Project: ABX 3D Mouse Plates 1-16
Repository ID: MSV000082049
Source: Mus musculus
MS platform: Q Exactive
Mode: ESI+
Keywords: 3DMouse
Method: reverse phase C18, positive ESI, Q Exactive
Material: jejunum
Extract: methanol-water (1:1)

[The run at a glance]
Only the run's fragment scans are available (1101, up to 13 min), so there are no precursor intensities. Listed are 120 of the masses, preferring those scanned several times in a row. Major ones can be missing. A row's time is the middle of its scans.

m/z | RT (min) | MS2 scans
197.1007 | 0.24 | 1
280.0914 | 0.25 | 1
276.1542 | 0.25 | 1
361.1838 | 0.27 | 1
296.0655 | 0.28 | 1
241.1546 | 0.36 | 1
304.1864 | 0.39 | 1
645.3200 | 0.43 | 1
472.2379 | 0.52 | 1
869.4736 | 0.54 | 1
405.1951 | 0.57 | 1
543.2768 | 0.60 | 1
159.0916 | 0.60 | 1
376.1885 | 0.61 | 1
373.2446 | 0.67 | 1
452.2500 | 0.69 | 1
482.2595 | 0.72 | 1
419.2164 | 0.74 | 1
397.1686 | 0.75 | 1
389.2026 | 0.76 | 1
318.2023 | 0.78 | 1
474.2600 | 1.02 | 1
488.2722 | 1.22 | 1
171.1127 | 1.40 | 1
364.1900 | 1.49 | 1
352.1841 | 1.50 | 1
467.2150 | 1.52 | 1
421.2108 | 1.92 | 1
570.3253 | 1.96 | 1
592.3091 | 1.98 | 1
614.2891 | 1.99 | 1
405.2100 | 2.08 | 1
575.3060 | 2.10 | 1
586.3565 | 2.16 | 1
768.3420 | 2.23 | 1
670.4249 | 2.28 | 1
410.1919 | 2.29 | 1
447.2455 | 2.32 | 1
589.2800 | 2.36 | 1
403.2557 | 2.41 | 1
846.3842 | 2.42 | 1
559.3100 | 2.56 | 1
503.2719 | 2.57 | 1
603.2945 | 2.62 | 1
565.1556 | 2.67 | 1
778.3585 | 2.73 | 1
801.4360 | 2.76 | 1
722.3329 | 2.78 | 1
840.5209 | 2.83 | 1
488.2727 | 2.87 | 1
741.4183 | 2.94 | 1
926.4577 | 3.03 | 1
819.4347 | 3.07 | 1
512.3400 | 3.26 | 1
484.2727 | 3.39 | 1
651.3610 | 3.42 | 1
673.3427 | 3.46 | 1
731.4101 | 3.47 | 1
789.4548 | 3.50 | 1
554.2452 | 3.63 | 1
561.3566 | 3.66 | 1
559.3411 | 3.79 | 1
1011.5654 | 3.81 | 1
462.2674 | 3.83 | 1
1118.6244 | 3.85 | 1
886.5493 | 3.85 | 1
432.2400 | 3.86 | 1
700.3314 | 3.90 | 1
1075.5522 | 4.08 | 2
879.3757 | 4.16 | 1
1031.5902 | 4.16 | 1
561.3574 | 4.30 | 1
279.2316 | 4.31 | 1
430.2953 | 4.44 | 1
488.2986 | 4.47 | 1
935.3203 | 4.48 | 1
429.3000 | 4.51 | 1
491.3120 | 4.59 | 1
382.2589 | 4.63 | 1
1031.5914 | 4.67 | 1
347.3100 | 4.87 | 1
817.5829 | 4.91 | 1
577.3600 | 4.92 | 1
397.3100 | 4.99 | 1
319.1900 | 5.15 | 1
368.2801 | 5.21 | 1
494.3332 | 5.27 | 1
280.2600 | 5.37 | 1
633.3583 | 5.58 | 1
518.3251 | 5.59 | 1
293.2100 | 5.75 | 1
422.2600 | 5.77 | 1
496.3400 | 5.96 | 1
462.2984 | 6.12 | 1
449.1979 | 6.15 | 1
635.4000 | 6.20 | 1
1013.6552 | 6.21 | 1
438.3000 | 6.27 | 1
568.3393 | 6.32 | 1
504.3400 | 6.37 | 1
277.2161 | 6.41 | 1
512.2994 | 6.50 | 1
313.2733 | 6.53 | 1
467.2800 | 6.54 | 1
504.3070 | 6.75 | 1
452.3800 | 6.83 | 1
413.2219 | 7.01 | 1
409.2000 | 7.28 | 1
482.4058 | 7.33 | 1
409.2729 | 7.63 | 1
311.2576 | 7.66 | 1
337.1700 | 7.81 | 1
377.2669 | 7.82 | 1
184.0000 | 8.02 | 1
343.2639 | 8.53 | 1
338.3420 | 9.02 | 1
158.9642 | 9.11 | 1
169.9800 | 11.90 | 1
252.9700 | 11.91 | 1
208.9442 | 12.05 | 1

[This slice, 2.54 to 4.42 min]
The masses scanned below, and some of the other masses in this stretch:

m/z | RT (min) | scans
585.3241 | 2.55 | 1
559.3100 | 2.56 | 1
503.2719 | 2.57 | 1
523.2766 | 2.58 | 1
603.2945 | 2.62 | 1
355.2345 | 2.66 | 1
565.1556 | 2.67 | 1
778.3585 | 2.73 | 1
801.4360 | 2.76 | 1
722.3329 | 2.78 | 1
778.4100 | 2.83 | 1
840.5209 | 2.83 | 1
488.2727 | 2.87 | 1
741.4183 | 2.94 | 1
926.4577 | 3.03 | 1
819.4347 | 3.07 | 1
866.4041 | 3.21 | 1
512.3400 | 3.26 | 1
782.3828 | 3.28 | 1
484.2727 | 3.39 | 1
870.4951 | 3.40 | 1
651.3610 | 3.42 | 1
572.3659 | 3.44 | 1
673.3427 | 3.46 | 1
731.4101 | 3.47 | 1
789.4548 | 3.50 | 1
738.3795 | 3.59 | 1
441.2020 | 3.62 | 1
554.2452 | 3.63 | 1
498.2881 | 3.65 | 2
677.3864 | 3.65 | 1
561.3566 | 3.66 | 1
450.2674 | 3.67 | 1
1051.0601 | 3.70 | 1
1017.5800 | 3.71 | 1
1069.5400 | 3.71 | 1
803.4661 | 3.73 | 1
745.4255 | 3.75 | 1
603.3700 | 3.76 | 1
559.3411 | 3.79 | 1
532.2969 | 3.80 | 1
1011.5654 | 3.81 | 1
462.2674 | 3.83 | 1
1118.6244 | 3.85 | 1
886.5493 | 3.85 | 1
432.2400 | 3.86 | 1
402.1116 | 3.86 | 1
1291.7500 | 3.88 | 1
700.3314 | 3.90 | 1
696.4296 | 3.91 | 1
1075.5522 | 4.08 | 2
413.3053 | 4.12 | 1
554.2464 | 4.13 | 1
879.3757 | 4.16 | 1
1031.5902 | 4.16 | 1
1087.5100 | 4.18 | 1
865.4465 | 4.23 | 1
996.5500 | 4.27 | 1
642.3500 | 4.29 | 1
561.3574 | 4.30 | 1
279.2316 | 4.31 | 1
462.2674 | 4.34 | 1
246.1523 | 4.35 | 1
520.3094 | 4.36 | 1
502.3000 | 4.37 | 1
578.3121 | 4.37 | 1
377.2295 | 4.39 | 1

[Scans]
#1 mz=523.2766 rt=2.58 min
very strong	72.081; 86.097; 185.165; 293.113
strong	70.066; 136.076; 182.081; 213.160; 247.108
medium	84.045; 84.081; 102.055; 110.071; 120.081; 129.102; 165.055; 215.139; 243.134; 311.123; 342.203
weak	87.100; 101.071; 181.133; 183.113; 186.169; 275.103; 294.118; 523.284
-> C25H39N4O8+; most likely C25H38N4O8 as [M+H]+. No structure assigned. Likely class: Polypeptides.
Ranked candidates for C25H38N4O8 [M+H]+: CC(C)CC(NC(=O)C(N)C(C)C)C(=O)NC(CCC(=O)O)C(=O)NC(Cc1ccc(O)cc1)C(=O)O (in silico): 0.15; none of these: 0.85
Peaks: 70.066 C4H8N+; 72.081 C4H10N+; 84.045 C4H6NO+; 84.081 C5H10N+; 86.097 C5H12N+; 101.071 C4H9N2O+; 102.055 C4H8NO2+; 110.071 C5H8N3+; 120.081 C8H10N+; 136.076 C8H10NO+; 165.055 C9H9O3+; 182.081 C9H12NO3+; 185.165 C10H21N2O+; 213.160 C11H21N2O2+; 215.139 C10H19N2O3+; 243.134 C11H19N2O4+; 247.108 C13H15N2O3+; 293.113 C14H17N2O5+; 311.123 C14H19N2O6+; 342.203 C16H28N3O5+

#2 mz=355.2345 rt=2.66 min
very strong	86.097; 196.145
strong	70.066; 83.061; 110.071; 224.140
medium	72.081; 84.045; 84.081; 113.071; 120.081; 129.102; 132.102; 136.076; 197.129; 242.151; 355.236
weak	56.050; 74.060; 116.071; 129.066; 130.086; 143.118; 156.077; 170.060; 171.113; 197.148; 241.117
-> Composition C17H31N4O4+; not identified further. This ion alone may not settle the call.
Peaks: 70.066 C4H8N+; 72.081 C4H10N+; 83.061 C4H7N2+; 84.045 C4H6NO+; 84.081 C5H10N+; 86.097 C5H12N+; 110.071 C5H8N3+; 113.071 C5H9N2O+; 120.081 C8H10N+; 132.102 C6H14NO2+; 136.076 C8H10NO+; 143.118 C7H15N2O+; 196.145 C10H18N3O+; 197.129 C10H17N2O2+; 224.140 C11H18N3O2+; 242.151 C11H20N3O3+; 355.236 precursor

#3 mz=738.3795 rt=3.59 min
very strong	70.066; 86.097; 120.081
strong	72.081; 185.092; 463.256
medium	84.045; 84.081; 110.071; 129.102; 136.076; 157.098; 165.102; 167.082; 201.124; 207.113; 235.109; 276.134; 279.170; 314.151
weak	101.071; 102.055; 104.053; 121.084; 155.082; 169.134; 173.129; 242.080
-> C37H52N7O9+; most likely C37H51N7O9 as [M+H]+. No structure assigned.
Peaks: 70.066 C4H8N+; 72.081 C4H10N+; 84.045 C4H6NO+; 84.081 C5H10N+; 86.097 C5H12N+; 110.071 C5H8N3+; 120.081 C8H10N+; 136.076 C8H10NO+; 155.082 C7H11N2O2+; 157.098 C7H13N2O2+; 165.102 C9H13N2O+; 167.082 C8H11N2O2+; 185.092 C8H13N2O3+; 201.124 C9H17N2O3+; 207.113 C11H15N2O2+; 235.109 C12H15N2O3+; 276.134 C14H18N3O3+; 279.170 C15H23N2O3+; 314.151 C17H20N3O3+; 463.256 C23H35N4O6+

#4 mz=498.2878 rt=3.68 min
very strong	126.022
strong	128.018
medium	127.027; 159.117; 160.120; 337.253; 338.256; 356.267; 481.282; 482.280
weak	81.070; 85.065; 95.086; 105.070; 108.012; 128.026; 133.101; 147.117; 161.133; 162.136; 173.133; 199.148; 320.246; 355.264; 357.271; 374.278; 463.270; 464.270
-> Composition C26H44NO6S+; not identified further. Likely class: Steroids and steroid derivatives.
Ranked candidates for C26H45NO7S [M+H-H2O]+: taurohyocholic acid, CC(CCC(=O)NCCS(=O)(=O)O)C1CCC2C3C(O)C(O)C4CC(O)CCC4(C)C3CCC12C: 0.13; none of these: 0.87
Peaks: 126.022 C2H8NO3S+; 159.117 C12H15+; 337.253 C24H33O+

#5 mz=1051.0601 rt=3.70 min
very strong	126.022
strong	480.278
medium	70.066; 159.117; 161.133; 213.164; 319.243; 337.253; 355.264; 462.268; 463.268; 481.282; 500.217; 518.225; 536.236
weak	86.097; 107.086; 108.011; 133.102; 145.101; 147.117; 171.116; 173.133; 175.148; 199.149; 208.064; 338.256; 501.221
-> By mass alone: 161.133 C12H17+, 159.117 C12H15+, 70.066 C4H8N+. No confident formula. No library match.

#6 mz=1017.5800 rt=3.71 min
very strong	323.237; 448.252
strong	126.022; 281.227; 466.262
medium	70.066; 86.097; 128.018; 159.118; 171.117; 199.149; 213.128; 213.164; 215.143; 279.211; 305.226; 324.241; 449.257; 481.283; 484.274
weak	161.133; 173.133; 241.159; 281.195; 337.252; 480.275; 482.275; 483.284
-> By mass alone: 171.117 C13H15+, 159.118 C12H15+, 86.097 C5H12N+, 70.066 C4H8N+. No confident formula. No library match.

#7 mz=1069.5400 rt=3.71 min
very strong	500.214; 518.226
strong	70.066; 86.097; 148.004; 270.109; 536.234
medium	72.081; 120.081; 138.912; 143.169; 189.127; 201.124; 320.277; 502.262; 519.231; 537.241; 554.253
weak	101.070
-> By mass alone: 120.081 C8H10N+, 86.097 C5H12N+, 72.081 C4H10N+, 70.066 C4H8N+. Commonly read as 86.097 (leucine or isoleucine immonium), 70.066 (proline immonium), though other structures fit. No confident formula. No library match.

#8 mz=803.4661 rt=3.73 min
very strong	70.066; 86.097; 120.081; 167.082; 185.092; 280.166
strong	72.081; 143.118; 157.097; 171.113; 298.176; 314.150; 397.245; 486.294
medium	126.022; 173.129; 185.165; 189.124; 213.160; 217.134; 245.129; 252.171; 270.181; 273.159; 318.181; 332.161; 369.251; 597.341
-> Best ion formula, uncertain: C39H63N8O10+.
Peaks: 70.066 C4H8N+; 72.081 C4H10N+; 86.097 C5H12N+; 120.081 C8H10N+; 143.118 C7H15N2O+; 157.097 C7H13N2O2+; 167.082 C8H11N2O2+; 171.113 C8H15N2O2+; 173.129 C8H17N2O2+; 185.092 C8H13N2O3+; 185.165 C10H21N2O+; 189.124 C8H17N2O3+; 213.160 C11H21N2O2+; 217.134 C13H17N2O+; 245.129 C14H17N2O2+; 252.171 C13H22N3O2+; 270.181 C13H24N3O3+; 280.166 C14H22N3O3+; 298.176 C14H24N3O4+; 314.150 C17H20N3O3+; 318.181 C17H24N3O3+; 332.161 C17H22N3O4+; 486.294 C22H40N5O7+

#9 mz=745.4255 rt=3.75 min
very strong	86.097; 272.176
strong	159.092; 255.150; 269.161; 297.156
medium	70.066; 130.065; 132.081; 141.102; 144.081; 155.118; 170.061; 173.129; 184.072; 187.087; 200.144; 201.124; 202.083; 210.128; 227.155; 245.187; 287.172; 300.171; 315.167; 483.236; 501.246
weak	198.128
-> Best ion formula, uncertain: C36H57N8O9+.
Peaks: 70.066 C4H8N+; 86.097 C5H12N+; 130.065 C9H8N+; 132.081 C9H10N+; 141.102 C7H13N2O+; 144.081 C10H10N+; 155.118 C8H15N2O+; 159.092 C10H11N2+; 170.061 C11H8NO+; 173.129 C8H17N2O2+; 187.087 C11H11N2O+; 198.128 C14H16N+; 200.144 C14H18N+; 201.124 C9H17N2O3+; 202.083 C7H12N3O4+; 210.128 C15H16N+; 227.155 C15H19N2+; 245.187 C12H25N2O3+; 255.150 C16H19N2O+; 272.176 C16H22N3O+; 300.171 C17H22N3O2+; 501.246 C24H33N6O6+

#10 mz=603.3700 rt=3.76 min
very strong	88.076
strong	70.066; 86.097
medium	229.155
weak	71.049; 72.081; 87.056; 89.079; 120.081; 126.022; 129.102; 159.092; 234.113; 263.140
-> By mass alone: 88.076 C4H10NO+, 86.097 C5H12N+, 70.066 C4H8N+. Commonly read as 86.097 (leucine or isoleucine immonium), 70.066 (proline immonium), though other structures fit. Ranked ion formulas (unconfirmed): C26H55N2O13+ 0.08. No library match.

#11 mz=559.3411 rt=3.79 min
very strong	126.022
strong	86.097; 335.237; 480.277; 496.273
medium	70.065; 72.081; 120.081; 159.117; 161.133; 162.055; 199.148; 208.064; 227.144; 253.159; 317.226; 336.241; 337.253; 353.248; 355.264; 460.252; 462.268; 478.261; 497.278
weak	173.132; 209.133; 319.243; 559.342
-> Best ion formula, uncertain: C28H51N2O7S+.
Peaks: 70.065 C4H8N+; 72.081 C4H10N+; 86.097 C5H12N+; 120.081 C8H10N+; 126.022 C2H8NO3S+; 159.117 C12H15+; 161.133 C12H17+; 162.055 C9H8NO2+; 173.132 C13H17+; 199.148 C15H19+; 208.064 C7H14NO4S+; 209.133 C16H17+; 227.144 C16H19O+; 317.226 C16H33N2O2S+; 319.243 C16H35N2O2S+; 335.237 C16H35N2O3S+; 337.253 C16H37N2O3S+; 353.248 C16H37N2O4S+; 460.252 C26H38NO4S+; 462.268 C26H40NO4S+; 478.261 C26H40NO5S+; 480.277 C26H42NO5S+; 496.273 C26H42NO6S+; 559.342 precursor

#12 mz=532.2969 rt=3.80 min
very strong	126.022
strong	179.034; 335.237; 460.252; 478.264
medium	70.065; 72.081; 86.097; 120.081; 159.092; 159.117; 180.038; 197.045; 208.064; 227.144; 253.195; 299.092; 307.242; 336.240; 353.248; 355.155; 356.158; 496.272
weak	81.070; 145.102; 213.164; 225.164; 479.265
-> Best ion formula, uncertain: C26H46NO8S+. This scan alone may not settle the call.
Peaks: 70.065 C4H8N+; 72.081 C4H10N+; 86.097 C5H12N+; 120.081 C8H10N+; 126.022 C2H8NO3S+; 159.117 C12H15+; 179.034 C9H7O4+; 197.045 C9H9O5+; 208.064 C7H14NO4S+; 227.144 C16H19O+; 253.195 C19H25+; 307.242 C23H31+; 335.237 C24H31O+; 353.248 C24H33O2+; 460.252 C26H38NO4S+; 478.264 C26H40NO5S+ (3 H2O lost); 496.272 C26H42NO6S+ (2 H2O lost)

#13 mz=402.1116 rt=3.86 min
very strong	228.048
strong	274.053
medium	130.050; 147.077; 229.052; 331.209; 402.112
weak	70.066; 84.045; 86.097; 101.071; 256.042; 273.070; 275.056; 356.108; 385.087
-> Formula only (level 4): C19H19N3O5S, [M+H]+.
Peaks: 130.050 C5H8NO3+; 147.077 C5H11N2O3+; 228.048 C13H10NOS+; 256.042 C14H10NO2S+; 273.070 C14H13N2O2S+; 274.053 C14H12NO3S+; 385.087 C19H17N2O5S+ (NH3 lost); 402.112 precursor

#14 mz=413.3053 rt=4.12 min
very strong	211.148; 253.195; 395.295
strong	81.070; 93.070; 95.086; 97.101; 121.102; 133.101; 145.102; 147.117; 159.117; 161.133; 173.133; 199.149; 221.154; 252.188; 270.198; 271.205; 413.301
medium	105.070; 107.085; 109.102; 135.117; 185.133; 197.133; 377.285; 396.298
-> Level 3: related to the [M+H-2H2O]+ ion of a known compound, CC(CCCC(C)C1CCC2C3C(O)CC4CC(O)C(O)CC4(C)C3CC(O)C12C)C(=O)O, with -H2O (-18.0106 Da). Ion formula C27H41O3+. The link is tentative.
Peaks: 95.086 C7H11+; 105.070 C8H9+; 107.085 C8H11+; 109.102 C8H13+; 121.102 C9H13+; 133.101 C10H13+; 145.102 C11H13+; 147.117 C11H15+; 159.117 C12H15+; 161.133 C12H17+; 173.133 C13H17+; 185.133 C14H17+; 197.133 C15H17+; 199.149 C15H19+; 211.148 C16H19+; 253.195 C19H25+; 271.205 C19H27O+; 377.285 C27H37O+ (2 H2O lost); 395.295 C27H39O2+ (H2O lost); 413.301 precursor

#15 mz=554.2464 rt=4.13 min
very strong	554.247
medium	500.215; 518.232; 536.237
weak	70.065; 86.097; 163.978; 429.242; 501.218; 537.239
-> Best formula C27H33FN7O3P as [M+H]+; not identified further.
Peaks: 70.065 C4H8N+; 86.097 C5H12N+; 554.247 precursor

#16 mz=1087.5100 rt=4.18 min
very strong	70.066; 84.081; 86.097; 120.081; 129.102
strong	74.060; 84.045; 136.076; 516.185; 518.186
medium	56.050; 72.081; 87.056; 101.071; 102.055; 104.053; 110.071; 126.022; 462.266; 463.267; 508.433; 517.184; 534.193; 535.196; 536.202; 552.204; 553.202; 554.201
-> By mass alone: 136.076 C8H10NO+, 120.081 C8H10N+, 110.071 C5H8N3+, 102.055 C4H8NO2+, 101.071 C4H9N2O+, 87.056 C3H7N2O+, 86.097 C5H12N+, 84.081 C5H10N+, 84.045 C4H6NO+, 74.060 C3H8NO+, 72.081 C4H10N+, 70.066 C4H8N+, 56.050 C3H6N+. Commonly read as 136.076 (tyrosine immonium), 120.081 (phenylalanine immonium), 86.097 (leucine or isoleucine immonium), though other structures fit. No confident formula. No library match.

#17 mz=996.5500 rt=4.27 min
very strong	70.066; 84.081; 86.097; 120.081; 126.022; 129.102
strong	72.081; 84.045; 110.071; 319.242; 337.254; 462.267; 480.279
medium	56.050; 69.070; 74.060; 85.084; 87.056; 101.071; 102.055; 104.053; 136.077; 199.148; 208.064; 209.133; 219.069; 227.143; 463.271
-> C48H74N11O12+; most likely C24H35N5O6 as [2M+NH4]+. No structure assigned. Likely class: Polypeptides. This ion alone may not settle the call.
Peaks: 56.050 C3H6N+; 69.070 C5H9+; 70.066 C4H8N+; 72.081 C4H10N+; 74.060 C3H8NO+; 84.045 C4H6NO+; 84.081 C5H10N+; 86.097 C5H12N+; 87.056 C3H7N2O+; 101.071 C4H9N2O+; 102.055 C4H8NO2+; 110.071 C5H8N3+; 120.081 C8H10N+; 136.077 C8H10NO+; 199.148 C15H19+; 209.133 C16H17+; 227.143 C16H19O+; 319.242 C24H31+; 337.254 C24H33O+

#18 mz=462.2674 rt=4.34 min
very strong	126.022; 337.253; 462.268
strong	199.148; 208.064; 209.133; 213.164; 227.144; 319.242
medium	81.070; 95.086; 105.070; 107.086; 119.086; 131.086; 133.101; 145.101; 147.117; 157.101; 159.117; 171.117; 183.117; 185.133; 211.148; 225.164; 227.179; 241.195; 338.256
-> Best ion formula, uncertain: C26H40NO4S+.
Peaks: 81.070 C6H9+; 95.086 C7H11+; 105.070 C8H9+; 107.086 C8H11+; 119.086 C9H11+; 126.022 C2H8NO3S+; 131.086 C10H11+; 133.101 C10H13+; 145.101 C11H13+; 147.117 C11H15+; 157.101 C12H13+; 159.117 C12H15+; 171.117 C13H15+; 183.117 C14H15+; 185.133 C14H17+; 199.148 C15H19+; 208.064 C7H14NO4S+; 209.133 C16H17+; 211.148 C16H19+; 213.164 C16H21+; 225.164 C17H21+; 227.144 C16H19O+; 227.179 C17H23+; 241.195 C18H25+; 319.242 C24H31+; 337.253 C24H33O+; 462.268 precursor

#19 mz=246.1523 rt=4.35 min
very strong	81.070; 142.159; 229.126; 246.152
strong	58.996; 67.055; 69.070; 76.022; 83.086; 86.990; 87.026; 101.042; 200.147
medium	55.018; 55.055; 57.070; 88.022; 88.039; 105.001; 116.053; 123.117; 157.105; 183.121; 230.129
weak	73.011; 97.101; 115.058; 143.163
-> [M+H]+ of C12H23NO2S, probably 2-octyl-1,3-thiazolidine-4-carboxylic acid, CCCCCCCCC1NC(C(=O)O)CS1. Likely class: Carboxylic acids and derivatives.
Ranked candidates for C12H23NO2S [M+H]+: 2-octyl-1,3-thiazolidine-4-carboxylic acid, CCCCCCCCC1NC(C(=O)O)CS1: 0.70; none of these: 0.30
Peaks: 55.018 C3H3O+; 55.055 C4H7+; 57.070 C4H9+ from *CCCC; 58.996 C2H3S+; 67.055 C5H7+; 69.070 C5H9+; 76.022 C2H6NS+; 81.070 C6H9+; 83.086 C6H11+; 86.990 C3H3OS+; 87.026 C4H7S+; 88.022 C3H6NS+; 88.039 C3H6NO2+; 97.101 C7H13+; 101.042 C5H9S+; 105.001 C3H5O2S+; 116.053 C5H10NS+; 123.117 C9H15+; 142.159 C9H20N+; 157.105 C9H17S+ (C3H7NO2 lost); 183.121 C11H19S+ (CH5NO2 lost); 200.147 C11H22NS+ (CH2O2 lost); 229.126 C12H21O2S+ (NH3 lost); 246.152 precursor

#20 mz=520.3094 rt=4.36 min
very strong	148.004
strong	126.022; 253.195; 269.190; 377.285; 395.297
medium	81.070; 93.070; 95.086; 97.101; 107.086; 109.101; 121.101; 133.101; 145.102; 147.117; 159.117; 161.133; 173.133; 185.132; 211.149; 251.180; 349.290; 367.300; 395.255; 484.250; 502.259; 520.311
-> Best ion formula, uncertain: C27H47NNaO5S+. This scan alone may not settle the call.
Peaks: 81.070 C6H9+; 93.070 C7H9+; 95.086 C7H11+; 97.101 C7H13+; 107.086 C8H11+; 109.101 C8H13+; 121.101 C9H13+; 126.022 C2H8NO3S+; 133.101 C10H13+; 145.102 C11H13+; 147.117 C11H15+; 159.117 C12H15+; 161.133 C12H17+; 173.133 C13H17+; 185.132 C14H17+; 377.285 C22H42NaOS+; 395.297 C22H44NaO2S+; 520.311 precursor

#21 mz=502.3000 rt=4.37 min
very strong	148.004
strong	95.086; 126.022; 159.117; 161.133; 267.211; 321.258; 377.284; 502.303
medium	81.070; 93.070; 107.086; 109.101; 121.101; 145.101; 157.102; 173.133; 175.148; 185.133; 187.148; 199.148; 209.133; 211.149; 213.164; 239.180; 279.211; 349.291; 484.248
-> By mass alone: 173.133 C13H17+, 161.133 C12H17+, 159.117 C12H15+, 157.102 C12H13+, 145.101 C11H13+, 121.101 C9H13+, 109.101 C8H13+, 107.086 C8H11+, 95.086 C7H11+, 93.070 C7H9+, 81.070 C6H9+. No confident formula. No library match.

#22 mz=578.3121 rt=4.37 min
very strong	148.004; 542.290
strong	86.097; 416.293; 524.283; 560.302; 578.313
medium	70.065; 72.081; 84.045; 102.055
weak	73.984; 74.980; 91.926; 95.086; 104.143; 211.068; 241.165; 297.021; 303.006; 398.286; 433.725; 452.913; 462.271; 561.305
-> Best ion formula, uncertain: C29H49NNaO7S+. This scan alone may not settle the call.
Peaks: 70.065 C4H8N+; 72.081 C4H10N+; 84.045 C4H6NO+; 86.097 C5H12N+; 95.086 C7H11+; 102.055 C4H8NO2+; 398.286 C24H41NNaS+; 560.302 C29H47NNaO6S+ (H2O lost); 578.313 precursor

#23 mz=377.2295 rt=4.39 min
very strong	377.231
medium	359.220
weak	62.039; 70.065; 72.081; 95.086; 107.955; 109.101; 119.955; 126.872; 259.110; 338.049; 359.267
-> Neutral losses: H2O to 359.220. By mass alone: 109.101 C8H13+, 95.086 C7H11+, 72.081 C4H10N+, 70.065 C4H8N+. Commonly read as 70.065 (proline immonium), though other structures fit. No confident formula. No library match.

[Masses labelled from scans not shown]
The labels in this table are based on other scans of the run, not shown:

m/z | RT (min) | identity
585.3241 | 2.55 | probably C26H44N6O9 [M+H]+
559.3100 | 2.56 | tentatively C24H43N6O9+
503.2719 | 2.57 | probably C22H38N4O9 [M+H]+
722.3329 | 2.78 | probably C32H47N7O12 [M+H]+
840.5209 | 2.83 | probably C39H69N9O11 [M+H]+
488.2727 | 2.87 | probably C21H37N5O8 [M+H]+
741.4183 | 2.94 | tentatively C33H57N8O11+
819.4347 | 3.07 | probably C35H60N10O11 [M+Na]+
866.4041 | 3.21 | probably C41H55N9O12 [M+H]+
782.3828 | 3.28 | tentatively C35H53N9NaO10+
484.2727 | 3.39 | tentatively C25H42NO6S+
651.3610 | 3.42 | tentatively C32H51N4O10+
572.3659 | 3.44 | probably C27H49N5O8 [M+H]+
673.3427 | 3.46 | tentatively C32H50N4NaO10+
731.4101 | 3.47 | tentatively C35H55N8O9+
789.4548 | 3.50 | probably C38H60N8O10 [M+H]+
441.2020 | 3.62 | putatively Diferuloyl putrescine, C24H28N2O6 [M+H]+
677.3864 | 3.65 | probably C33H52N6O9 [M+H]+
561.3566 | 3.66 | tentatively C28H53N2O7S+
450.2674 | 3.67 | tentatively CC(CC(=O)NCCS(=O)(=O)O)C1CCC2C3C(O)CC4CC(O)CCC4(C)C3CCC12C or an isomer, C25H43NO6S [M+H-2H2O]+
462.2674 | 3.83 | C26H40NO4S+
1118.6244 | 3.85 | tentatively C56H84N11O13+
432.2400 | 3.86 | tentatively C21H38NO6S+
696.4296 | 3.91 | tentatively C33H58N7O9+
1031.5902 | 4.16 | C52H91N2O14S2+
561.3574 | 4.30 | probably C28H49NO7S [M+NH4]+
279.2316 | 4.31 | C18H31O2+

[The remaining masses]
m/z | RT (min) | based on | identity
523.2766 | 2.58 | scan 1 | probably C25H38N4O8 [M+H]+
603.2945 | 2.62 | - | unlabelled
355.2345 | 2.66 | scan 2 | probably C17H31N4O4+
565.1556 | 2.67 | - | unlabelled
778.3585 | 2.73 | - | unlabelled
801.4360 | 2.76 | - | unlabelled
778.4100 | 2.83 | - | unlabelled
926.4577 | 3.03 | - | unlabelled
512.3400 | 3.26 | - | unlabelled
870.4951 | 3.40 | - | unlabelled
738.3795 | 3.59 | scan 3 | probably C37H51N7O9 [M+H]+
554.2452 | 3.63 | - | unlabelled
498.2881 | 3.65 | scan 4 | C26H44NO6S+
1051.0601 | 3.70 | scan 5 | unlabelled
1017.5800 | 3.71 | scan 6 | unlabelled
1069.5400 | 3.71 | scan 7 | unlabelled
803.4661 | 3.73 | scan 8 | tentatively C39H63N8O10+
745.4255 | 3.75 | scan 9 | tentatively C36H57N8O9+
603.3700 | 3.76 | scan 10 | unlabelled
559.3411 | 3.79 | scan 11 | tentatively C28H51N2O7S+
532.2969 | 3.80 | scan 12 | tentatively C26H46NO8S+
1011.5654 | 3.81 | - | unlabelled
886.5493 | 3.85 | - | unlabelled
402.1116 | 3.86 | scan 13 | probably C19H19N3O5S [M+H]+
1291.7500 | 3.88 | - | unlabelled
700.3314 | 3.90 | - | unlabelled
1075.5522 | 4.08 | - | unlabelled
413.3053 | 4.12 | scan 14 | C27H41O3+
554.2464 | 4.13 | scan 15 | probably C27H33FN7O3P [M+H]+
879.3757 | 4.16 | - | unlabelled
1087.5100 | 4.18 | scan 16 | unlabelled
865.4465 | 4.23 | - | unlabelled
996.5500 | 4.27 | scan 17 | probably C24H35N5O6 [2M+NH4]+
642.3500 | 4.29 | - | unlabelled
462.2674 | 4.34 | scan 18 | tentatively C26H40NO4S+
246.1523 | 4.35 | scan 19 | likely 2-octyl-1,3-thiazolidine-4-carboxylic acid, C12H23NO2S [M+H]+
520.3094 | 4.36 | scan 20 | tentatively C27H47NNaO5S+
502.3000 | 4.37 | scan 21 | unlabelled
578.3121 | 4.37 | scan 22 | tentatively C29H49NNaO7S+
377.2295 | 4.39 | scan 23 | unlabelled